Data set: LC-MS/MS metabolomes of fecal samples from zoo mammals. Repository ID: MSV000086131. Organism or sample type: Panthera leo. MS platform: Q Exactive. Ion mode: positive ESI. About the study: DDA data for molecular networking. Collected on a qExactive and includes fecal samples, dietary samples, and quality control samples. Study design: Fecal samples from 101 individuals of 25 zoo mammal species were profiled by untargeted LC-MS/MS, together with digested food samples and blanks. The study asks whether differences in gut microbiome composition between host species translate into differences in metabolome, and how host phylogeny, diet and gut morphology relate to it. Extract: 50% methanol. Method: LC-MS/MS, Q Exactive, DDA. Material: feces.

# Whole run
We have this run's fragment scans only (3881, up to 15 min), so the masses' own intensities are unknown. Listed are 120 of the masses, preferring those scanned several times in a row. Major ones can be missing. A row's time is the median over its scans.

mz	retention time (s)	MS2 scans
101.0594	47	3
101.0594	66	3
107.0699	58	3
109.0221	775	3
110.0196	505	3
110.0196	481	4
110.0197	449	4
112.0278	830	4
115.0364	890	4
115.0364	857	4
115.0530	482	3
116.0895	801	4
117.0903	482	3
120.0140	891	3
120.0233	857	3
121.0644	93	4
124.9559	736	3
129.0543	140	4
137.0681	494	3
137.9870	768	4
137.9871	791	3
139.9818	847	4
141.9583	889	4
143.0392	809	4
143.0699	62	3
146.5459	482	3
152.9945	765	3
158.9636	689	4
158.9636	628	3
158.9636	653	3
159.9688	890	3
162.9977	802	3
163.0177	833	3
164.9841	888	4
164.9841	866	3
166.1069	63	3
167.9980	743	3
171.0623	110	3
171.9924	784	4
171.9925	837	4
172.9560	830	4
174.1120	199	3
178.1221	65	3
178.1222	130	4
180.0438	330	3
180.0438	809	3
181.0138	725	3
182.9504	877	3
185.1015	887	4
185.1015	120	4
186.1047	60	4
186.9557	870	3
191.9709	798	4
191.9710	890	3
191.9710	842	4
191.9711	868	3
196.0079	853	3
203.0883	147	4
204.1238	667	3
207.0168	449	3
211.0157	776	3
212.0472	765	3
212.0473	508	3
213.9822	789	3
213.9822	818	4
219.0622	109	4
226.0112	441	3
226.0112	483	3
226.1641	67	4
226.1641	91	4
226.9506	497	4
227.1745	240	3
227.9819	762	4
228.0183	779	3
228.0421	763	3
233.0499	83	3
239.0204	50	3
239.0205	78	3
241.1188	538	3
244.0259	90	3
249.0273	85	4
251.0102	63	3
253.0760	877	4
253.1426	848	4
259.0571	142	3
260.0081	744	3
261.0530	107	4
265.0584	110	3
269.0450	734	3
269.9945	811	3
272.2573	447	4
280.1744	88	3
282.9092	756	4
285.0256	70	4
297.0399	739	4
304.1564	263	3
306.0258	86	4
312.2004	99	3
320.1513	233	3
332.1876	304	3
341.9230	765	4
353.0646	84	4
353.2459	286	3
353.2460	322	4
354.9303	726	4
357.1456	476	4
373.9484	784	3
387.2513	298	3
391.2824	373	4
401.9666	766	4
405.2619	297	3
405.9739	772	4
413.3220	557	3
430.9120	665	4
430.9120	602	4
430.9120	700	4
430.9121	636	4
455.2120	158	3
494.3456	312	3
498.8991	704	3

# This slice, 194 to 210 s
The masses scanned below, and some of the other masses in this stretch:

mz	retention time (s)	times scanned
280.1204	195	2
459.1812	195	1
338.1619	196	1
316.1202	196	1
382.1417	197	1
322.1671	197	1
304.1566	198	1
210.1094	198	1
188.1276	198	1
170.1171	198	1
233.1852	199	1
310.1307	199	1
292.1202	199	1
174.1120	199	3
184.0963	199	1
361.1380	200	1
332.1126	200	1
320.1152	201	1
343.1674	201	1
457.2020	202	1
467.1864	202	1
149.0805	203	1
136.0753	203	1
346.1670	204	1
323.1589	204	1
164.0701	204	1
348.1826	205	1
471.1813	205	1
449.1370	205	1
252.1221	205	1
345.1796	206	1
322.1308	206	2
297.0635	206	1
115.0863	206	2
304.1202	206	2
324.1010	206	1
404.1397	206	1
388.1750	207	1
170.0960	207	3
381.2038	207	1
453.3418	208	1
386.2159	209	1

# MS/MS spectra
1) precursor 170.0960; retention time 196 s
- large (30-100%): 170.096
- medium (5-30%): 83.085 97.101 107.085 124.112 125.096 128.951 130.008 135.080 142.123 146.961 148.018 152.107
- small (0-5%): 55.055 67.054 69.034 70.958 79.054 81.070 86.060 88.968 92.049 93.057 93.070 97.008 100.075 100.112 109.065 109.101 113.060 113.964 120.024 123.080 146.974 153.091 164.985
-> Tentative composition C12H12N+.

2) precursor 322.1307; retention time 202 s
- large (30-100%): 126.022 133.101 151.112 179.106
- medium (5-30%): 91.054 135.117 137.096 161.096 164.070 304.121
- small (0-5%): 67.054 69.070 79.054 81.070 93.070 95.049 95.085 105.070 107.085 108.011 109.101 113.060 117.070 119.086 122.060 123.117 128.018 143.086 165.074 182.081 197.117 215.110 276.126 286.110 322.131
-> Likely formula C13H23NO6S ([M+H]+, ion C13H24NO6S+). (p = 0.78).
Peak assignments:
  91.054 = C7H7+
  107.085 = C8H11+
  119.086 = C9H11+
  126.022 = C2H8NO3S+
  133.101 = C10H13+
  135.117 = C10H15+
  137.096 = C9H13O+
  151.112 = C10H15O+
  161.096 = C11H13O+
  164.070 = C9H10NO2+
  179.106 = C11H15O2+
  304.121 = C13H22NO5S+ (H2O lost)
  322.131 = precursor

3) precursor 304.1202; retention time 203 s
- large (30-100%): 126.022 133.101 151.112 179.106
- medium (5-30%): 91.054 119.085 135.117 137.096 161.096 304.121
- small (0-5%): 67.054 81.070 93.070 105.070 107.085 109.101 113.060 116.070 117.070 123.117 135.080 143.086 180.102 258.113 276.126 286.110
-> Appears at about the same time as scan 2, and the two masses fit one molecule, C13H23NO6S, as [M+H]+ there and [M+H-H2O]+ here. The ion is then C13H22NO5S+.
Peak assignments:
  91.054 = C7H7+
  105.070 = C8H9+
  119.085 = C9H11+
  126.022 = C2H8NO3S+
  133.101 = C10H13+
  135.117 = C10H15+
  137.096 = C9H13O+
  151.112 = C10H15O+
  161.096 = C11H13O+
  179.106 = C11H15O2+
  304.121 = precursor

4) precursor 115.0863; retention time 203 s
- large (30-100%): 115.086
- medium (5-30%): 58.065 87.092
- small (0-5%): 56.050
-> Tentatively 1,3-Dimethyl-2-imidazolidinone, CN1CCN(C)C1=O (C5H10N2O, [M+H]+). (p = 0.68).
Structure candidates for C5H10N2O [M+H]+, most likely first:
  1,3-Dimethyl-2-imidazolidinone, CN1CCN(C)C1=O, p=0.68
  1-methylpiperazin-2-one, CN1CCNCC1=O, p=0.07
  not listed, p=0.25
Peak assignments:
  56.050 = C3H6N+ (C2H5NO lost)
  58.065 = C3H8N+ (C2H3NO lost)
  87.092 = C4H11N2+ (CO lost)
  115.086 = precursor

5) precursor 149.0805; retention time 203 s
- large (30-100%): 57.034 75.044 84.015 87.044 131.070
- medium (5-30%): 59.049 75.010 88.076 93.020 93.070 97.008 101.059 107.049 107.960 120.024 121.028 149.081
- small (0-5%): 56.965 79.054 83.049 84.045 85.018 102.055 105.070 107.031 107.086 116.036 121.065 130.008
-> Composition C6H13O4+; not identified further. (p = 0.99).
Peak assignments:
  57.034 = C3H5O+ (C3H8O3 lost)
  59.049 = C3H7O+ (C3H6O3 lost)
  75.044 = C3H7O2+ (C3H6O2 lost)
  87.044 = C4H7O2+ (C2H6O2 lost)
  101.059 = C5H9O2+ (CH4O2 lost)
  131.070 = C6H11O3+ (H2O lost)
  149.081 = precursor

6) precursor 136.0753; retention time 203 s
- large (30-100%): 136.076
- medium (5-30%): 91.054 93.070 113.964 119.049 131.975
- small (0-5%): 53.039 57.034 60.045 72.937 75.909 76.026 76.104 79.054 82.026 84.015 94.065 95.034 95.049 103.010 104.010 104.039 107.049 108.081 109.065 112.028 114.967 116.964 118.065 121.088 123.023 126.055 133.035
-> Composition C8H10NO+; not identified further. This scan alone may not settle the call. (p = 0.98).
Peak assignments:
  60.045 = C2H6NO+ (C6H4 lost)
  79.054 = C6H7+ (C2H3NO lost)
  91.054 = C7H7+ (CH3NO lost)
  93.070 = C7H9+ (HNCO lost)
  94.065 = C6H8N+ (C2H2O lost)
  95.049 = C6H7O+ (C2H3N lost)
  107.049 = C7H7O+ (CH3N lost)
  108.081 = C7H10N+ (CO lost)
  109.065 = C7H9O+ (HCN lost)
  119.049 = C8H7O+ (NH3 lost)
  136.076 = precursor

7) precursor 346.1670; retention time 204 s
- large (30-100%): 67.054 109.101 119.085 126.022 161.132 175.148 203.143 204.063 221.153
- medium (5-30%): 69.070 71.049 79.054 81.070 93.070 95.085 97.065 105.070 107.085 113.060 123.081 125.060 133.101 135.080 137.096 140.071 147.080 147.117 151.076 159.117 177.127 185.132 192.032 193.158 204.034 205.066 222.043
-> Tentatively the lipid FA 14:3;O amide of taurine (C16H27NO5S, [M+H]+). (p = 0.56).
Peak assignments:
  67.054 = C5H7+
  69.070 = C5H9+
  71.049 = C4H7O+
  79.054 = C6H7+
  81.070 = C6H9+
  93.070 = C7H9+
  95.085 = C7H11+
  97.065 = C6H9O+
  105.070 = C8H9+
  107.085 = C8H11+
  109.101 = C8H13+
  113.060 = C6H9O2+
  119.085 = C9H11+
  123.081 = C8H11O+
  125.060 = C7H9O2+
  126.022 = C2H8NO3S+
  133.101 = C10H13+
  135.080 = C9H11O+
  137.096 = C9H13O+
  140.071 = C7H10NO2+
  147.080 = C10H11O+
  147.117 = C11H15+
  151.076 = C9H11O2+
  159.117 = C12H15+
  161.132 = C12H17+
  175.148 = C13H19+
  177.127 = C12H17O+
  185.132 = C14H17+
  192.032 = C6H10NO4S+
  193.158 = C13H21O+
  203.143 = C14H19O+
  221.153 = C14H21O2+
  222.043 = C7H12NO5S+

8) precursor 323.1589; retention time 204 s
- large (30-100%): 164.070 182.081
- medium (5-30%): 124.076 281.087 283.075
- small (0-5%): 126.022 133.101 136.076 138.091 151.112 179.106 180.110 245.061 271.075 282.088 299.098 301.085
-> Tentative composition C16H23N2O5+. (p = 0.51).
Peak assignments:
  124.076 = C7H10NO+
  164.070 = C9H10NO2+
  182.081 = C9H12NO3+

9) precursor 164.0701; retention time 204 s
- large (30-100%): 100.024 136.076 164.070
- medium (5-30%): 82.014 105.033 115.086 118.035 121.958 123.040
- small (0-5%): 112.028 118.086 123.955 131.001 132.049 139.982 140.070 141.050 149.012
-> Composition C9H10NO2+; not identified further. This ion alone may not settle the call. (p = 0.98).
Peak assignments:
  105.033 = C7H5O+ (C2H5NO lost)
  136.076 = C8H10NO+ (CO lost)
  164.070 = precursor

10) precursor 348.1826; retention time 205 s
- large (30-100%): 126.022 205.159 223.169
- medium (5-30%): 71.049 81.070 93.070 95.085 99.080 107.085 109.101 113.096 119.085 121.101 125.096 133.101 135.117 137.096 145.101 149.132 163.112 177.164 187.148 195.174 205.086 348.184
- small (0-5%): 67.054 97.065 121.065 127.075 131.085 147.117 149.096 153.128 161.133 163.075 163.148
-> Likely formula C16H29NO5S ([M+H]+, ion C16H30NO5S+). (p = 0.76).
Peak assignments:
  71.049 = C4H7O+
  81.070 = C6H9+
  93.070 = C7H9+
  95.085 = C7H11+
  97.065 = C6H9O+
  99.080 = C6H11O+
  107.085 = C8H11+
  109.101 = C8H13+
  113.096 = C7H13O+
  119.085 = C9H11+
  121.101 = C9H13+
  125.096 = C8H13O+
  126.022 = C2H8NO3S+
  133.101 = C10H13+
  135.117 = C10H15+
  137.096 = C9H13O+
  145.101 = C11H13+
  147.117 = C11H15+
  149.132 = C11H17+
  163.112 = C11H15O+
  177.164 = C13H21+
  187.148 = C14H19+
  195.174 = C13H23O+
  205.159 = C14H21O+
  223.169 = C14H23O2+
  348.184 = precursor

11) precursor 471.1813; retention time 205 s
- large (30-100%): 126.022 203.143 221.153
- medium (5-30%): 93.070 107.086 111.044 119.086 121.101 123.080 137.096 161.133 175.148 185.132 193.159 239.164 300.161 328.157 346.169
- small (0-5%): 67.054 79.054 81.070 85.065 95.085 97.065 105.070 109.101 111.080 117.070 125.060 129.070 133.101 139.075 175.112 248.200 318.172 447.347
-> By mass alone: 161.133 C12H17+, 137.096 C9H13O+, 123.080 C8H11O+, 121.101 C9H13+, 119.086 C9H11+, 111.044 C6H7O2+, 107.086 C8H11+, 93.070 C7H9+.

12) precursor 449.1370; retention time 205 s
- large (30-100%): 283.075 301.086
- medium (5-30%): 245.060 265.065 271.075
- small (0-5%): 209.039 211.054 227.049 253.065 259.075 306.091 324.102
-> Ranked ion formulas (unconfirmed): C29H21O5+ 0.78. Under C29H21O5+: peaks explained: 301.086 C20H13O3+, 283.075 C20H11O2+, 271.075 C19H11O2+, 245.060 C17H9O2+.

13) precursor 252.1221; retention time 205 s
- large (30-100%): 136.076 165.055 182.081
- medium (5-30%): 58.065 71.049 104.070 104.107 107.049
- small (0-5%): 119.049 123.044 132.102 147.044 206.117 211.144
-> [M+H]+ of Tyr-C4:0 (C13H17NO4); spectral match. C(C)CC(=O)NC(Cc1ccc(O)cc1)C(=O)O.
Peak assignments:
  71.049 = C4H7O+ (*C(=O)CCC)
  119.049 = C8H7O+
  123.044 = C7H7O2+
  136.076 = C8H10NO+ tyrosine immonium
  147.044 = C9H7O2+
  165.055 = C9H9O3+ (*C(Cc1ccc(O)cc1)C(=O)O)
  182.081 = C9H12NO3+ (*NC(Cc1ccc(O)cc1)C(=O)O)
  206.117 = C12H16NO2+ (CH2O2 lost)

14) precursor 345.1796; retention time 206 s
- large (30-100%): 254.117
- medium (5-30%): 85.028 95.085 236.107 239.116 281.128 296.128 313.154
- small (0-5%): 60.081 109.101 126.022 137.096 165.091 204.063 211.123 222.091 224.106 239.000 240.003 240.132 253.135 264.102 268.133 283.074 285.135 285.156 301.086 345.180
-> Ranked ion formulas (unconfirmed): C19H25N2O4+ 0.69. The first would be C19H24N2O4 as [M+H]+. Under C19H25N2O4+: fragments: 313.154 C18H21N2O3+, 296.128 C18H18NO3+, 281.128 C17H17N2O2+, 254.117 C16H16NO2+, 236.107 C16H14NO+, 95.085 C7H11+, 85.028 C4H5O2+. Mass differences fit CH4O to 313.154, C3H9NO2 to 254.117.

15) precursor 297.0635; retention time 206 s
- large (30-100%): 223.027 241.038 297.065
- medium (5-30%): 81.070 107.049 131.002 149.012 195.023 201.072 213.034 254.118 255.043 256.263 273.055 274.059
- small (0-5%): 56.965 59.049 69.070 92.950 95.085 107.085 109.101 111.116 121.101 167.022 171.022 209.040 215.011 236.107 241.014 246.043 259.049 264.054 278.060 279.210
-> By mass alone: 107.049 C7H7O+, 81.070 C6H9+.

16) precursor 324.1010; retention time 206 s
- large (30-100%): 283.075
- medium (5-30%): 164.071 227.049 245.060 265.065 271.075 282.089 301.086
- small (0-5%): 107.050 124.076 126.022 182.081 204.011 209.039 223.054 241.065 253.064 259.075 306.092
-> Likely metal adduct ion. (p = 0.57)

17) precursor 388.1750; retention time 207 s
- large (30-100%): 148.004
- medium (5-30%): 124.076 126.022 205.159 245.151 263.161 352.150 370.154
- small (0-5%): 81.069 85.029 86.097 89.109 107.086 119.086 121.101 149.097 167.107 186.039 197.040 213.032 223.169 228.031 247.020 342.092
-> Tentative composition C16H31NNaO6S+. (p = 0.74).
Peak assignments:
  124.076 = C7H10NO+
  126.022 = C2H8NO3S+
  148.004 = C2H7NNaO3S+
  205.159 = C14H21O+
  263.161 = C14H24NaO3+

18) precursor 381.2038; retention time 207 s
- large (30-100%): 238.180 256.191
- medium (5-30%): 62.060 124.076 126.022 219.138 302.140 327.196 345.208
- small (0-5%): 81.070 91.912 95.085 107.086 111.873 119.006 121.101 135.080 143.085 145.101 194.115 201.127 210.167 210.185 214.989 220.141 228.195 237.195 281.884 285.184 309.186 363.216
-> Tentative composition C16H33N2O6S+. (p = 0.54).
Peak assignments:
  62.060 = C2H8NO+
  124.076 = C7H10NO+
  126.022 = C2H8NO3S+
  201.127 = C14H17O+
  219.138 = C14H19O2+
  228.195 = C13H26NO2+
  238.180 = C14H24NO2+
  256.191 = C14H26NO3+

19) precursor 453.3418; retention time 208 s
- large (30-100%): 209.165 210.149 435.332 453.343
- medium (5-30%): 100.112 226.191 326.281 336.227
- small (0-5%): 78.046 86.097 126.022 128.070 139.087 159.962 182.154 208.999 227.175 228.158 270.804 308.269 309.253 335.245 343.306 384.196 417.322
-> Composition C24H45N4O4+; not identified further. (p = 1.00). Class: Lactams.
Peak assignments:
  100.112 = C6H14N+
  209.165 = C12H21N2O+
  210.149 = C12H20NO2+
  226.191 = C12H24N3O+
  227.175 = C12H23N2O2+
  326.281 = C18H36N3O2+
  335.245 = C18H31N4O2+
  336.227 = C18H30N3O3+
  417.322 = C24H41N4O2+ (2 H2O lost)
  435.332 = C24H43N4O3+ (H2O lost)
  453.343 = precursor

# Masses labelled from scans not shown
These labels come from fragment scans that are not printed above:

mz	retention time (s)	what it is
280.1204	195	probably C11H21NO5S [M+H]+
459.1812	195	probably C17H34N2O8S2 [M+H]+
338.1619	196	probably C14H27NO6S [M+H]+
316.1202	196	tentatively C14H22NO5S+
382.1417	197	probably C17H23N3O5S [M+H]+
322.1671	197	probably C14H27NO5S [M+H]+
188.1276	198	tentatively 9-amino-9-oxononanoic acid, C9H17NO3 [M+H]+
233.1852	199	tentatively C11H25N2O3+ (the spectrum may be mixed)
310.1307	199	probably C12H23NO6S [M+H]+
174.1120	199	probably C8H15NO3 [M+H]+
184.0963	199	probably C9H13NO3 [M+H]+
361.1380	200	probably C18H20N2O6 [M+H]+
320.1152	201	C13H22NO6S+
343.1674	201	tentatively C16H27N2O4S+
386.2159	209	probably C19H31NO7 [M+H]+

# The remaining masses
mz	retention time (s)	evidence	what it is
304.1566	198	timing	probably [M+H-H2O]+ of the molecule that gives 322.1671 (C14H27NO5S)
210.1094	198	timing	probably [M+Na]+ of the molecule that gives 188.1276 (tentatively 9-amino-9-oxononanoic acid)
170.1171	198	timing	probably [M+H-H2O]+ of the molecule that gives 188.1276 (tentatively 9-amino-9-oxononanoic acid)
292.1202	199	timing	probably [M+H-H2O]+ of the molecule that gives 310.1307 (C12H23NO6S)
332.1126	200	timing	probably [M+Na]+ of the molecule that gives 310.1307 (C12H23NO6S)
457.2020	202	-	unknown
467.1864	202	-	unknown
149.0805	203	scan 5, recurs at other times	C6H13O4+ (perhaps background, or a peak's tail)
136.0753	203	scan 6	probably C8H10NO+
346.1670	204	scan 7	tentatively FA 14:3;O amide of taurine, C16H27NO5S [M+H]+
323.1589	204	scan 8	tentatively C16H23N2O5+
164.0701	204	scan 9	probably C9H10NO2+
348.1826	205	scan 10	probably C16H29NO5S [M+H]+
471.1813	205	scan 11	unknown
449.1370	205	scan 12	unknown
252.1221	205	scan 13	putatively Tyr-C4:0, C13H17NO4 [M+H]+
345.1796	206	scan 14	unknown
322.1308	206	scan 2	probably C13H23NO6S [M+H]+
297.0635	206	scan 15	unknown
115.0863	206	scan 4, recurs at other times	tentatively 1,3-Dimethyl-2-imidazolidinone, C5H10N2O [M+H]+ (perhaps background, or a peak's tail)
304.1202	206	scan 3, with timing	probably [M+H-H2O]+ of the molecule that gives 322.1308 (C13H23NO6S)
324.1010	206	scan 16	probably a metal adduct ion
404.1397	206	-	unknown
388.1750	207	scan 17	tentatively C16H31NNaO6S+
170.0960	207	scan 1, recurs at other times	tentatively C12H12N+ (perhaps background, or a peak's tail)
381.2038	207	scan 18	tentatively C16H33N2O6S+
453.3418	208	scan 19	C24H45N4O4+

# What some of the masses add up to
- At 197 s, 2 masses probably come from one molecule, C14H27NO5S: 322.1671 [M+H]+ and 304.1566 [M+H-H2O]+.
- At 198 s, 3 masses probably come from one molecule, tentatively 9-amino-9-oxononanoic acid (C9H17NO3): 188.1276 [M+H]+, 210.1094 [M+Na]+ and 170.1171 [M+H-H2O]+.
- At 199 s, 3 masses probably come from one molecule, C12H23NO6S: 310.1307 [M+H]+, 332.1126 [M+Na]+ and 292.1202 [M+H-H2O]+.
- At 206 s, 2 masses probably come from one molecule, C13H23NO6S: 322.1308 [M+H]+ and 304.1202 [M+H-H2O]+.